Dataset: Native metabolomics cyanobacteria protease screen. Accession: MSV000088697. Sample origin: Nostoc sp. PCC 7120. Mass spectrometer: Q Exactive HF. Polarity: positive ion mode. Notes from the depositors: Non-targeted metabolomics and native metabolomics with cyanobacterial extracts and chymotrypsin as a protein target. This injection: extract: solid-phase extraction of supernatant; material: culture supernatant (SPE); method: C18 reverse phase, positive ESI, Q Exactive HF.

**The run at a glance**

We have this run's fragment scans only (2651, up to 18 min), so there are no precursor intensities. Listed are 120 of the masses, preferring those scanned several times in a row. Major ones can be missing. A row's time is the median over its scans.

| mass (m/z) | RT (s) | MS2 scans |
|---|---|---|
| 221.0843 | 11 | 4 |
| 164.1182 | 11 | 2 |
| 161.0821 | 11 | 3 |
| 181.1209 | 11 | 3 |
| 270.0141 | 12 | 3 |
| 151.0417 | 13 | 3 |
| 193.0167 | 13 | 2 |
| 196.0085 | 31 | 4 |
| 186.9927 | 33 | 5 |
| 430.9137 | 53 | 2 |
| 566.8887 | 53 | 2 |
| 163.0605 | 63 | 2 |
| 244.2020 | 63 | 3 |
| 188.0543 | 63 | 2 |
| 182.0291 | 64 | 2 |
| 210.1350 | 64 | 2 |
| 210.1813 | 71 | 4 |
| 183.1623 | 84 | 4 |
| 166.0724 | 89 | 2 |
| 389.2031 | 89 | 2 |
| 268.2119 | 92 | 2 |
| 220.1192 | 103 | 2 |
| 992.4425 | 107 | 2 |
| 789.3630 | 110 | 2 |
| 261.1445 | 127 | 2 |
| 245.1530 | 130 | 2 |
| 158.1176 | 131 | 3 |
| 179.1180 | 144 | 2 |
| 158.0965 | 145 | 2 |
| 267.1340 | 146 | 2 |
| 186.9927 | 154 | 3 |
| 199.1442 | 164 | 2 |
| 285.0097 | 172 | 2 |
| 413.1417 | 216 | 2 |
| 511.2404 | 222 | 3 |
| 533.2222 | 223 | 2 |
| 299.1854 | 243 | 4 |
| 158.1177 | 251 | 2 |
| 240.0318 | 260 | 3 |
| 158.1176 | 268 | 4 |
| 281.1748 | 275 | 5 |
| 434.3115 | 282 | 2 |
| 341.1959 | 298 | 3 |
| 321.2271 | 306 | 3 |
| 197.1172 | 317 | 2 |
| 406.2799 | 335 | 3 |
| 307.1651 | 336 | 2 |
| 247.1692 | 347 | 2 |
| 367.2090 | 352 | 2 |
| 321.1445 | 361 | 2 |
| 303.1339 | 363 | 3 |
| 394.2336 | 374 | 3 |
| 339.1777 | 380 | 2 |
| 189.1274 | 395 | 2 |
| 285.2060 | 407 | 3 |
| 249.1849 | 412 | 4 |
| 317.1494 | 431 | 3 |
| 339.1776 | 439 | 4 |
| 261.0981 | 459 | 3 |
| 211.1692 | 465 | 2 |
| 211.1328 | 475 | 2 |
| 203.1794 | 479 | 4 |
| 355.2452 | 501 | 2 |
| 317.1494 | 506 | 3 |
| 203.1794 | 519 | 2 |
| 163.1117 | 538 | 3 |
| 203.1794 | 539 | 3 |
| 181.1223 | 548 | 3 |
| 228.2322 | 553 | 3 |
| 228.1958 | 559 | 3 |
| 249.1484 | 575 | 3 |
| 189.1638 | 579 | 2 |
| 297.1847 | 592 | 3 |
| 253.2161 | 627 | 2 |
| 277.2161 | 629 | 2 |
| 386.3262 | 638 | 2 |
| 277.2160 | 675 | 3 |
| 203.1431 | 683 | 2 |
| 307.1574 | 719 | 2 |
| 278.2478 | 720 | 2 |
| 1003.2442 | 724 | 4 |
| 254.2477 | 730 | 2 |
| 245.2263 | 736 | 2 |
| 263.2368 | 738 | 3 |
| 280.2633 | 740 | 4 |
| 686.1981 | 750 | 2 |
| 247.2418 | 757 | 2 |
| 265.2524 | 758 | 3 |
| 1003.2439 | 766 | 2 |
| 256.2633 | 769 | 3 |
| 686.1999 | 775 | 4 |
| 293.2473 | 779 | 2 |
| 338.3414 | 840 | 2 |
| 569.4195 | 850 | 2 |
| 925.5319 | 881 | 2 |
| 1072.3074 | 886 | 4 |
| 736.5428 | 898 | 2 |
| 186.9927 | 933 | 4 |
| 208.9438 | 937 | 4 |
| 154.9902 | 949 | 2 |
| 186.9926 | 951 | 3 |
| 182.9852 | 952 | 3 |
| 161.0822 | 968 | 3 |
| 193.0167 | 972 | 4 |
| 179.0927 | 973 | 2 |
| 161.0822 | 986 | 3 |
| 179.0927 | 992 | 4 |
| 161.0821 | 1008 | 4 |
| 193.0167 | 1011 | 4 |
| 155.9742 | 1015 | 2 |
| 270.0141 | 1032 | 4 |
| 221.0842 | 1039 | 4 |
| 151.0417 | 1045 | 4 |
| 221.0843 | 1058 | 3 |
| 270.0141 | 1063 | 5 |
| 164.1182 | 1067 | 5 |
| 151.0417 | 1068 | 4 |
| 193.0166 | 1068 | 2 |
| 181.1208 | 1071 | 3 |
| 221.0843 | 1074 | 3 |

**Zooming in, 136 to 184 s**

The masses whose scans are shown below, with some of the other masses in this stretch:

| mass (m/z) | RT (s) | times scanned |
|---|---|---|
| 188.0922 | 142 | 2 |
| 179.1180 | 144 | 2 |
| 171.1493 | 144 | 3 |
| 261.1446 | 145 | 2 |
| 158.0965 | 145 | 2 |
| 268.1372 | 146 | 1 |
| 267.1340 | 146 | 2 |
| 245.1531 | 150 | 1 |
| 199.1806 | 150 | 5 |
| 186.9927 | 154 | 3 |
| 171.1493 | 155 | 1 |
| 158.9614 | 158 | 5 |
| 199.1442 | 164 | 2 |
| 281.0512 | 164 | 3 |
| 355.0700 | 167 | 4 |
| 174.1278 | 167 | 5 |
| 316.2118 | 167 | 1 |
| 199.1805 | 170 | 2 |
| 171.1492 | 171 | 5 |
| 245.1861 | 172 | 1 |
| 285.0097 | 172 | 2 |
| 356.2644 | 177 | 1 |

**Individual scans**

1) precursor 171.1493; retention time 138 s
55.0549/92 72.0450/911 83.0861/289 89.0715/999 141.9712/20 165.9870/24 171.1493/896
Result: Fragments: 89.0715 C3H9N2O+, 83.0861 C6H11+, 72.0450 C3H6NO+, 55.0549 C4H7+. C9H19N2O+; most likely C9H18N2O as [M+H]+. No structure assigned.
Ranked candidates for C9H18N2O [M+H]+: 3-Cyclohexyl-1,1-dimethylurea, CN(C)C(=O)NC1CCCCC1 0.28; none of these 0.72

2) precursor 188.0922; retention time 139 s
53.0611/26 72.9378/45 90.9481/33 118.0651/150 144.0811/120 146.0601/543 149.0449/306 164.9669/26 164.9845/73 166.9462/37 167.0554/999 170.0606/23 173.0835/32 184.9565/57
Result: Reads as siloxane background ion.

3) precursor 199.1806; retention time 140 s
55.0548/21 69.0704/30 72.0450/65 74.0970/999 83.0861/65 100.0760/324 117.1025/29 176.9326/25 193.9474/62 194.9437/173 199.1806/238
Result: Assigned ions: 100.0760 C5H10NO+, 83.0861 C6H11+, 74.0970 C4H12N+, 72.0450 C3H6NO+. C11H23N2O+; most likely C11H22N2O as [M+H]+. No structure assigned. Class: Organic carbonic acids and derivatives.
Ranked candidates for C11H22N2O [M+H]+: 3-cyclohexyl-1,1-diethylurea, CCN(CC)C(=O)NC1CCCCC1 0.20; none of these 0.80

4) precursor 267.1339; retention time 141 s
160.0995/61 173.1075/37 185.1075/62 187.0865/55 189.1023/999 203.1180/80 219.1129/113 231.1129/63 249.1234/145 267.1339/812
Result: Assigned product ions: 249.1234 C13H17N2O3+, 231.1129 C13H15N2O2+, 219.1129 C12H15N2O2+, 203.1180 C12H15N2O+, 189.1023 C11H13N2O+, 185.1075 C12H13N2+. C13H19N2O4+; most likely C13H18N2O4 as [M+H]+. No structure assigned. Class: Benzimidazoles.
Ranked candidates for C13H18N2O4 [M+H]+: Cc1cc2nc(C(O)C(O)C(O)CO)[nH]c2cc1C (in silico) 0.20; none of these 0.80

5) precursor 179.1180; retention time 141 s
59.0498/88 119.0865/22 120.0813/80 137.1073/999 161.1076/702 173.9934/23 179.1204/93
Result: Assigned ions: 161.1076 C10H13N2+, 137.1073 C8H13N2+, 59.0498 C3H7O+. Ion formula C10H15N2O+; adduct and structure open. Class: Benzene and substituted derivatives.

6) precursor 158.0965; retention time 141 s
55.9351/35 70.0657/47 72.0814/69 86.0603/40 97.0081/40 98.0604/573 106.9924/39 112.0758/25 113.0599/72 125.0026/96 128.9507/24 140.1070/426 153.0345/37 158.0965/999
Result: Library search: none. Formula: undetermined. Fragments with one fitting formula: 70.0657 C4H8N+.

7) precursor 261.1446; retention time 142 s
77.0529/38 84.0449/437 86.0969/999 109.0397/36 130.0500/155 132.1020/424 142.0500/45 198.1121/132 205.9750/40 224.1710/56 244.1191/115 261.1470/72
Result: Assigned product ions: 244.1191 C11H18NO5+, 198.1121 C10H16NO3+, 132.1020 C6H14NO2+, 130.0500 C5H8NO3+, 86.0969 C5H12N+, 84.0449 C4H6NO+. Level 2: gamma-Glutamylleucine | C11H20N2O5 | [M+H]+ | CC(C)CC(NC(=O)CCC(N)C(=O)O)C(=O)O A positional isomer or stereoisomer could give the same spectrum. Compound class: Organic acids and derivatives > Carboxylic acids and derivatives.

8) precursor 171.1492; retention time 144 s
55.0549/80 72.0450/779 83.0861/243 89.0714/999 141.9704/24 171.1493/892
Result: Peaks explained: 89.0714 C3H9N2O+, 83.0861 C6H11+, 72.0450 C3H6NO+, 55.0549 C4H7+. C9H19N2O+; most likely C9H18N2O as [M+H]+. No structure assigned.
Ranked candidates for C9H18N2O [M+H]+: 3-Cyclohexyl-1,1-dimethylurea, CN(C)C(=O)NC1CCCCC1 0.28; none of these 0.72

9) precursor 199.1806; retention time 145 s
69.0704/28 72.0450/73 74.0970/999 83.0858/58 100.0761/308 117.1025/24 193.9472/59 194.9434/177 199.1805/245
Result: Assigned ions: 100.0761 C5H10NO+, 83.0858 C6H11+, 74.0970 C4H12N+, 72.0450 C3H6NO+. C11H23N2O+; most likely C11H22N2O as [M+H]+. No structure assigned.
Ranked candidates for C11H22N2O [M+H]+: 3-cyclohexyl-1,1-diethylurea, CCN(CC)C(=O)NC1CCCCC1 0.20; none of these 0.80

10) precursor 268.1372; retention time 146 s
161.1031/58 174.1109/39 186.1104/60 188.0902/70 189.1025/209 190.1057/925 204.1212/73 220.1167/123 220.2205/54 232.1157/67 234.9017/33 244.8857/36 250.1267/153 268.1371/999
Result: Ion formula probably C13H19N2O4+. The selected precursor is its M+1 isotope peak.

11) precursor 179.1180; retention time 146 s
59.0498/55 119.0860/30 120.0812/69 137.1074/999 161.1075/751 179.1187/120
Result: Assigned product ions: 161.1075 C10H13N2+, 137.1074 C8H13N2+, 120.0812 C8H10N+, 59.0498 C3H7O+. Ion formula C10H15N2O+; adduct and structure open.

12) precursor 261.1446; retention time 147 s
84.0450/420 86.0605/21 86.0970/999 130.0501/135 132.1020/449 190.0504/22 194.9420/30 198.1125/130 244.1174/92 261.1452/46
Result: The precursor loses C5H7NO3 (pyroglutamic acid) to 132.1020. Marker ions: 86.0970 leucine/isoleucine immonium. Level 2: gamma-Glutamylleucine | C11H20N2O5 | [M+H]+ | CC(C)CC(NC(=O)CCC(N)C(=O)O)C(=O)O Isomers are not excluded.

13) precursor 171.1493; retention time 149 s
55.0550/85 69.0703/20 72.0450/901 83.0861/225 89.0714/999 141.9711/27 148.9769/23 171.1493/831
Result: Fragment formulas: 89.0714 C3H9N2O+, 72.0450 C3H6NO+. C9H19N2O+; most likely C9H18N2O as [M+H]+. No structure assigned.
Ranked candidates for C9H18N2O [M+H]+: 3-Cyclohexyl-1,1-dimethylurea, CN(C)C(=O)NC1CCCCC1 0.28; none of these 0.72

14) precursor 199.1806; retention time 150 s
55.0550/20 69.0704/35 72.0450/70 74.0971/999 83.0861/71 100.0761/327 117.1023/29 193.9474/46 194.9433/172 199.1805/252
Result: Peaks explained: 100.0761 C5H10NO+, 83.0861 C6H11+, 74.0971 C4H12N+, 72.0450 C3H6NO+. C11H23N2O+; most likely C11H22N2O as [M+H]+. No structure assigned. Class: Organic carbonic acids and derivatives.
Ranked candidates for C11H22N2O [M+H]+: 3-cyclohexyl-1,1-diethylurea, CCN(CC)C(=O)NC1CCCCC1 0.20; none of these 0.80

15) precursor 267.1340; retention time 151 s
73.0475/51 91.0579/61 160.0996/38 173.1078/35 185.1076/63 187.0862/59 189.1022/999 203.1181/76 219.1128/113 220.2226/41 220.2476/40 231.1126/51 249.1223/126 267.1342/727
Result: Fragments: 231.1126 C13H15N2O2+, 219.1128 C12H15N2O2+, 203.1181 C12H15N2O+, 189.1022 C11H13N2O+, 187.0862 C11H11N2O+, 185.1076 C12H13N2+. C13H19N2O4+; most likely C13H18N2O4 as [M+H]+. No structure assigned. Class: Benzimidazoles.
Ranked candidates for C13H18N2O4 [M+H]+: Cc1cc2nc(C(O)C(O)C(O)CO)[nH]c2cc1C (in silico) 0.20; none of these 0.80

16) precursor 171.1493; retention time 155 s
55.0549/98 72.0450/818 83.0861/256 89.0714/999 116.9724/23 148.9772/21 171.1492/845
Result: Assigned product ions: 89.0714 C3H9N2O+, 83.0861 C6H11+, 72.0450 C3H6NO+, 55.0549 C4H7+. C9H19N2O+; most likely C9H18N2O as [M+H]+. No structure assigned.
Ranked candidates for C9H18N2O [M+H]+: 3-Cyclohexyl-1,1-dimethylurea, CN(C)C(=O)NC1CCCCC1 0.28; none of these 0.72

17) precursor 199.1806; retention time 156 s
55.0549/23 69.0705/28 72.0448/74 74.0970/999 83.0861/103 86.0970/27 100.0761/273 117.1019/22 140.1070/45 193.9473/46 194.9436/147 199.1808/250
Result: Assigned ions: 140.1070 C8H14NO+, 100.0761 C5H10NO+, 83.0861 C6H11+, 74.0970 C4H12N+, 72.0448 C3H6NO+. C11H23N2O+; most likely C11H22N2O as [M+H]+. No structure assigned. Class: Organic carbonic acids and derivatives.
Ranked candidates for C11H22N2O [M+H]+: 3-cyclohexyl-1,1-diethylurea, CCN(CC)C(=O)NC1CCCCC1 0.20; none of these 0.80

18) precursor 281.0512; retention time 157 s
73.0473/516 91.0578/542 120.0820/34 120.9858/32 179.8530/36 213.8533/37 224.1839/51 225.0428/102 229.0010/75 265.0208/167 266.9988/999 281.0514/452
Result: Reads as siloxane background ion.

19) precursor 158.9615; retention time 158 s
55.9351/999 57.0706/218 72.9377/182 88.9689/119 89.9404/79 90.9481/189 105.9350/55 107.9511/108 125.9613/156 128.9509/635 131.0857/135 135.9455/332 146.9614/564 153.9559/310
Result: Reads as salt cluster ion.

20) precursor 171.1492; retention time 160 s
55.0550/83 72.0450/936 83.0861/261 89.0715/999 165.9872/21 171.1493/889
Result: Assigned ions: 89.0715 C3H9N2O+, 83.0861 C6H11+, 72.0450 C3H6NO+, 55.0550 C4H7+. C9H19N2O+; most likely C9H18N2O as [M+H]+. No structure assigned.
Ranked candidates for C9H18N2O [M+H]+: 3-Cyclohexyl-1,1-dimethylurea, CN(C)C(=O)NC1CCCCC1 0.28; none of these 0.72

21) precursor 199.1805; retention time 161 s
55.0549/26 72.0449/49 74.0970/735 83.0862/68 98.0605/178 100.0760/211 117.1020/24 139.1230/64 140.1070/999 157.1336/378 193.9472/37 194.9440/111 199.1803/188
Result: C11H23N2O+; most likely C11H22N2O as [M+H]+. No structure assigned.
Ranked candidates for C11H22N2O [M+H]+: 3-cyclohexyl-1,1-diethylurea, CCN(CC)C(=O)NC1CCCCC1 0.41; none of these 0.59

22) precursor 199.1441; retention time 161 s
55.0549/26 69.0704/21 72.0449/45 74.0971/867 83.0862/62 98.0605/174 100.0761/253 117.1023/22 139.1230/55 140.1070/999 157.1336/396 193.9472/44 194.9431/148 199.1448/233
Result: Fragments: 157.1336 C8H17N2O+, 140.1070 C8H14NO+, 74.0971 C4H12N+. C10H19N2O2+; most likely C10H18N2O2 as [M+H]+. No structure assigned.
Ranked candidates for C10H18N2O2 [M+H]+: N-(4-acetamidobutyl)-2-methylprop-2-enamide, C=C(C)C(=O)NCCCCNC(C)=O 0.08; CC=CC(=O)NCCCCNC(C)=O (in silico) 0.07; N-(5-acetamidopentyl)prop-2-enamide, C=CC(=O)NCCCCCNC(C)=O (in silico) 0.03; none of these 0.82

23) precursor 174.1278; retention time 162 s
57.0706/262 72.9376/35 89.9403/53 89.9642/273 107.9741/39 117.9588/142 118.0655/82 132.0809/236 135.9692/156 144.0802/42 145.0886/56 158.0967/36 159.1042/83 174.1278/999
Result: Ion formula C12H16N+; adduct and structure open.

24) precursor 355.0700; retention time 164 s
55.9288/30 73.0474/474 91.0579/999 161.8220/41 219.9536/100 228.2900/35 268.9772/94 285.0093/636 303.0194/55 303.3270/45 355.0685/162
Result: Reads as siloxane background ion.

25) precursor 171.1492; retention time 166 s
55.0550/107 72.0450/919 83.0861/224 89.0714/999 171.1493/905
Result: Peaks explained: 89.0714 C3H9N2O+, 72.0450 C3H6NO+. C9H19N2O+; most likely C9H18N2O as [M+H]+. No structure assigned.
Ranked candidates for C9H18N2O [M+H]+: 3-Cyclohexyl-1,1-dimethylurea, CN(C)C(=O)NC1CCCCC1 0.28; none of these 0.72

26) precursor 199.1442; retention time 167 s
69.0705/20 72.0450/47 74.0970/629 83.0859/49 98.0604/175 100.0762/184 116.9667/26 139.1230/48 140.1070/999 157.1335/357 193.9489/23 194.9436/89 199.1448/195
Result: Assigned product ions: 157.1335 C8H17N2O+, 140.1070 C8H14NO+, 100.0762 C5H10NO+, 74.0970 C4H12N+. Ion formula C10H19N2O2+; adduct and structure open.

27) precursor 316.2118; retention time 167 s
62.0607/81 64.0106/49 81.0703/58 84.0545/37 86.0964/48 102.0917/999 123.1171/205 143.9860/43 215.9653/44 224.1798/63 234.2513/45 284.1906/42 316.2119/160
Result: Assigned product ions: 123.1171 C9H15+, 102.0917 C5H12NO+, 86.0964 C5H12N+, 81.0703 C6H9+, 62.0607 C2H8NO+. C16H30NO5+; most likely C16H29NO5 as [M+H]+. No structure assigned.

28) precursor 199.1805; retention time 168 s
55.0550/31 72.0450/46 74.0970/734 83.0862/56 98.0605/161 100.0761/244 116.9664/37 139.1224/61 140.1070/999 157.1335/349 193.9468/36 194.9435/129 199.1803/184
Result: Assigned ions: 140.1070 C8H14NO+, 74.0970 C4H12N+. C11H23N2O+; most likely C11H22N2O as [M+H]+. No structure assigned.
Ranked candidates for C11H22N2O [M+H]+: 3-cyclohexyl-1,1-diethylurea, CCN(CC)C(=O)NC1CCCCC1 0.41; none of these 0.59

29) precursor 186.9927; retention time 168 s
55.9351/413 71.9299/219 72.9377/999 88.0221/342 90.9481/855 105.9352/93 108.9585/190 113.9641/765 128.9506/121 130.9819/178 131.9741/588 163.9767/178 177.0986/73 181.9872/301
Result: Reads as inorganic or metal-containing ion.

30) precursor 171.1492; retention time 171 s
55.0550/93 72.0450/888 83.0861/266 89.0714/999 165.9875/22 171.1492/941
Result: Fragment formulas: 89.0714 C3H9N2O+, 83.0861 C6H11+, 72.0450 C3H6NO+, 55.0550 C4H7+. C9H19N2O+; most likely C9H18N2O as [M+H]+. No structure assigned.
Ranked candidates for C9H18N2O [M+H]+: 3-Cyclohexyl-1,1-dimethylurea, CN(C)C(=O)NC1CCCCC1 0.28; none of these 0.72

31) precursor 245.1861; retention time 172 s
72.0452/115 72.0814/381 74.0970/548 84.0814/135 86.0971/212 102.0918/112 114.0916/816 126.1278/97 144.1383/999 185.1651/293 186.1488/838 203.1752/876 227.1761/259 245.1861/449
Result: Assigned ions: 203.1752 C10H23N2O2+, 186.1488 C10H20NO2+, 144.1383 C8H18NO+, 114.0916 C6H12NO+, 74.0970 C4H12N+, 72.0814 C4H10N+. C12H25N2O3+; most likely C12H24N2O3 as [M+H]+. No structure assigned. Class: Carboxylic acids and derivatives.

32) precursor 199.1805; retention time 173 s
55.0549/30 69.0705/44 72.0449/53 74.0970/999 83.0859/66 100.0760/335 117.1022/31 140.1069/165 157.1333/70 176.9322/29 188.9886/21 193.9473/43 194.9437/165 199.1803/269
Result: Assigned product ions: 100.0760 C5H10NO+, 74.0970 C4H12N+. C11H23N2O+; most likely C11H22N2O as [M+H]+. No structure assigned. Class: Organic carbonic acids and derivatives.
Ranked candidates for C11H22N2O [M+H]+: 3-cyclohexyl-1,1-diethylurea, CCN(CC)C(=O)NC1CCCCC1 0.20; none of these 0.80

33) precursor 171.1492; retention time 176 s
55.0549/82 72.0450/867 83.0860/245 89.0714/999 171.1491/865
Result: Fragments: 89.0714 C3H9N2O+, 83.0860 C6H11+, 72.0450 C3H6NO+, 55.0549 C4H7+. C9H19N2O+; most likely C9H18N2O as [M+H]+. No structure assigned.
Ranked candidates for C9H18N2O [M+H]+: 3-Cyclohexyl-1,1-dimethylurea, CN(C)C(=O)NC1CCCCC1 0.28; none of these 0.72

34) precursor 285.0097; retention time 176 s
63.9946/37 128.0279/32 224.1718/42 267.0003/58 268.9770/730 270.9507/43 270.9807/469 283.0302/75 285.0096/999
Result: Reads as inorganic or metal-containing ion.

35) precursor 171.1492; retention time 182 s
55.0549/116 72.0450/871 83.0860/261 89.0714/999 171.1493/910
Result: Fragments: 89.0714 C3H9N2O+, 72.0450 C3H6NO+. C9H19N2O+; most likely C9H18N2O as [M+H]+. No structure assigned.
Ranked candidates for C9H18N2O [M+H]+: 3-Cyclohexyl-1,1-dimethylurea, CN(C)C(=O)NC1CCCCC1 0.28; none of these 0.72

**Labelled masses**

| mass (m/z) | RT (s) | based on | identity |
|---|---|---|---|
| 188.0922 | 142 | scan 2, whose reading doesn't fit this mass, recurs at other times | not assigned (perhaps background, or a peak's tail) |
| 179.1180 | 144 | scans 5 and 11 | C10H15N2O+ |
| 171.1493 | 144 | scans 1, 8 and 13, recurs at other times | probably C9H18N2O [M+H]+ (perhaps background, or a peak's tail) |
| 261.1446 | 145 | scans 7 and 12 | putatively gamma-Glutamylleucine or an isomer, C11H20N2O5 [M+H]+ |
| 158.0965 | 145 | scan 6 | not assigned |
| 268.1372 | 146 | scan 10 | perhaps an isotope peak of C13H19N2O4+ |
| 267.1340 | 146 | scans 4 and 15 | probably C13H18N2O4 [M+H]+ |
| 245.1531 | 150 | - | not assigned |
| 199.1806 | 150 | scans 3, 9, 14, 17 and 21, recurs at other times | probably C11H22N2O [M+H]+ (perhaps background, or a peak's tail) |
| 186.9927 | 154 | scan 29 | probably an inorganic or metal-containing ion |
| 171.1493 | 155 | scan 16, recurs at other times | probably C9H18N2O [M+H]+ (perhaps background, or a peak's tail) |
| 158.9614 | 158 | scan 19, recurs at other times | probably a salt cluster ion (perhaps background, or a peak's tail) |
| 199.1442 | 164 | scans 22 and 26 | probably C10H18N2O2 [M+H]+ |
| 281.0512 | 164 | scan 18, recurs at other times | probably a siloxane background ion (perhaps background, or a peak's tail) |
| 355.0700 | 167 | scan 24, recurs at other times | probably a siloxane background ion (perhaps background, or a peak's tail) |
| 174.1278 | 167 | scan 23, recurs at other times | C12H16N+ (perhaps background, or a peak's tail) |
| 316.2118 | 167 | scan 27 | probably C16H29NO5 [M+H]+ |
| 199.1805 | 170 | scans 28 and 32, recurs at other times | probably C11H22N2O [M+H]+ (perhaps background, or a peak's tail) |
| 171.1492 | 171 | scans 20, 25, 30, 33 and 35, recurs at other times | probably C9H18N2O [M+H]+ (perhaps background, or a peak's tail) |
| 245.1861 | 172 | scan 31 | probably C12H24N2O3 [M+H]+ |
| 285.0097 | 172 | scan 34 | probably an inorganic or metal-containing ion |
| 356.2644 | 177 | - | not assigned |